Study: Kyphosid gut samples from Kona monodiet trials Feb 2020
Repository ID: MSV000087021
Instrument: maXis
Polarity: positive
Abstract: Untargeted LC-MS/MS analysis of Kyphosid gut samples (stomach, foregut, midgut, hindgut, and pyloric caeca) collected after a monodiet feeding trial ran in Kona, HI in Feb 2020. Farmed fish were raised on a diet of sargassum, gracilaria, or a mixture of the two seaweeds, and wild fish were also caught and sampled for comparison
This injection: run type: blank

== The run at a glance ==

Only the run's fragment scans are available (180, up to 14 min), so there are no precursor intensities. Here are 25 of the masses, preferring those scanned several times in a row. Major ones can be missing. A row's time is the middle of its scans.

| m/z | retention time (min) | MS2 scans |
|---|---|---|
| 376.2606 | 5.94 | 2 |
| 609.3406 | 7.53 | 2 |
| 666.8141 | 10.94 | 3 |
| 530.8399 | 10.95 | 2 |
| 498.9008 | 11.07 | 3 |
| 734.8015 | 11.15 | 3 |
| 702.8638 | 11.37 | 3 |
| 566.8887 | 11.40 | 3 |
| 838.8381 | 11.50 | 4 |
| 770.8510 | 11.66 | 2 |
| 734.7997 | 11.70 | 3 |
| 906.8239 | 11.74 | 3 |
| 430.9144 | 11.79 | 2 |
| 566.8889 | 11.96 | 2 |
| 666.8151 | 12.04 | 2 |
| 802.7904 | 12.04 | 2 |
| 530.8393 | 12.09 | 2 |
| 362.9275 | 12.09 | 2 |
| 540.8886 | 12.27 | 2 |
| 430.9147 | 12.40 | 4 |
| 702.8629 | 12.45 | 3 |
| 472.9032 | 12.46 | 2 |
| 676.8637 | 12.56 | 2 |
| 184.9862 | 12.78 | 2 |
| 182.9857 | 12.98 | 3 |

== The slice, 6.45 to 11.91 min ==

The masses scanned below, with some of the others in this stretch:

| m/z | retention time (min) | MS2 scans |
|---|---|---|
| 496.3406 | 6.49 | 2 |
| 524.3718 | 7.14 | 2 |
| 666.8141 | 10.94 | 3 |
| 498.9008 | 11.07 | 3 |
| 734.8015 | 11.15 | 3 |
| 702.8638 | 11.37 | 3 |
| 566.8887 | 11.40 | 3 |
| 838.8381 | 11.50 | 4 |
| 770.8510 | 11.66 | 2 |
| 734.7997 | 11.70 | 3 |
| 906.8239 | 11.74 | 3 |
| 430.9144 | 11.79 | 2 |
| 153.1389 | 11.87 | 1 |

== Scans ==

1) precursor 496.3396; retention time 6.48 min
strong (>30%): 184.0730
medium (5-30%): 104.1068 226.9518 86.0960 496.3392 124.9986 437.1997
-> LPC 16:0, C24H50NO7P, [M+H]+; lysophosphatidylcholine by its class-specific fragments. The spectrum gives chain length, not branching or attachment site.

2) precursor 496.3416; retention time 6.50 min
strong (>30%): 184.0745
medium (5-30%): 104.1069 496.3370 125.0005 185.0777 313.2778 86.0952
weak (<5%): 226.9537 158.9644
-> [M+H]+ of LPC 16:0, C24H50NO7P (rule-based lipid annotation). Branching and the place of the chain on the backbone are not determined.

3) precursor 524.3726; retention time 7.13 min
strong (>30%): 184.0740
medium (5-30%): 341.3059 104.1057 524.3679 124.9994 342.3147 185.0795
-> LPC 18:0, C26H54NO7P, [M+H]+; lysophosphatidylcholine by its class-specific fragments.

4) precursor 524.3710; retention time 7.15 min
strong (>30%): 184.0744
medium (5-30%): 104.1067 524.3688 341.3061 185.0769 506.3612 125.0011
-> Level 3: LPC 18:0 | C26H54NO7P | [M+H]+.

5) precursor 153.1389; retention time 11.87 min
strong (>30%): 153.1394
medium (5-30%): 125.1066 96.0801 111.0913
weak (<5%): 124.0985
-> The ion is C9H17N2+. Class: Azepanes.

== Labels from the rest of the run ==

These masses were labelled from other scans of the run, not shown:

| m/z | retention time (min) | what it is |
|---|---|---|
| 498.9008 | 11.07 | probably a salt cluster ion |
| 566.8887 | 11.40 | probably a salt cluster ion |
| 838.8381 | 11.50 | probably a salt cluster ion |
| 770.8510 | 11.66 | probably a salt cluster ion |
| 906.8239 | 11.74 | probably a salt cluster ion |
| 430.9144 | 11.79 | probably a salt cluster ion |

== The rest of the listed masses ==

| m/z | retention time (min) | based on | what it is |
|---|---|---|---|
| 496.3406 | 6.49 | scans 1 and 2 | LPC 16:0, C24H50NO7P [M+H]+ |
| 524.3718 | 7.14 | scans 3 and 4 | LPC 18:0, C26H54NO7P [M+H]+ |
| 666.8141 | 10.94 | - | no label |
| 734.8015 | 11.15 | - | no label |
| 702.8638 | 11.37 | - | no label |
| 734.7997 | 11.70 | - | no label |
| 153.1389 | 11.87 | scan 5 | C9H17N2+ |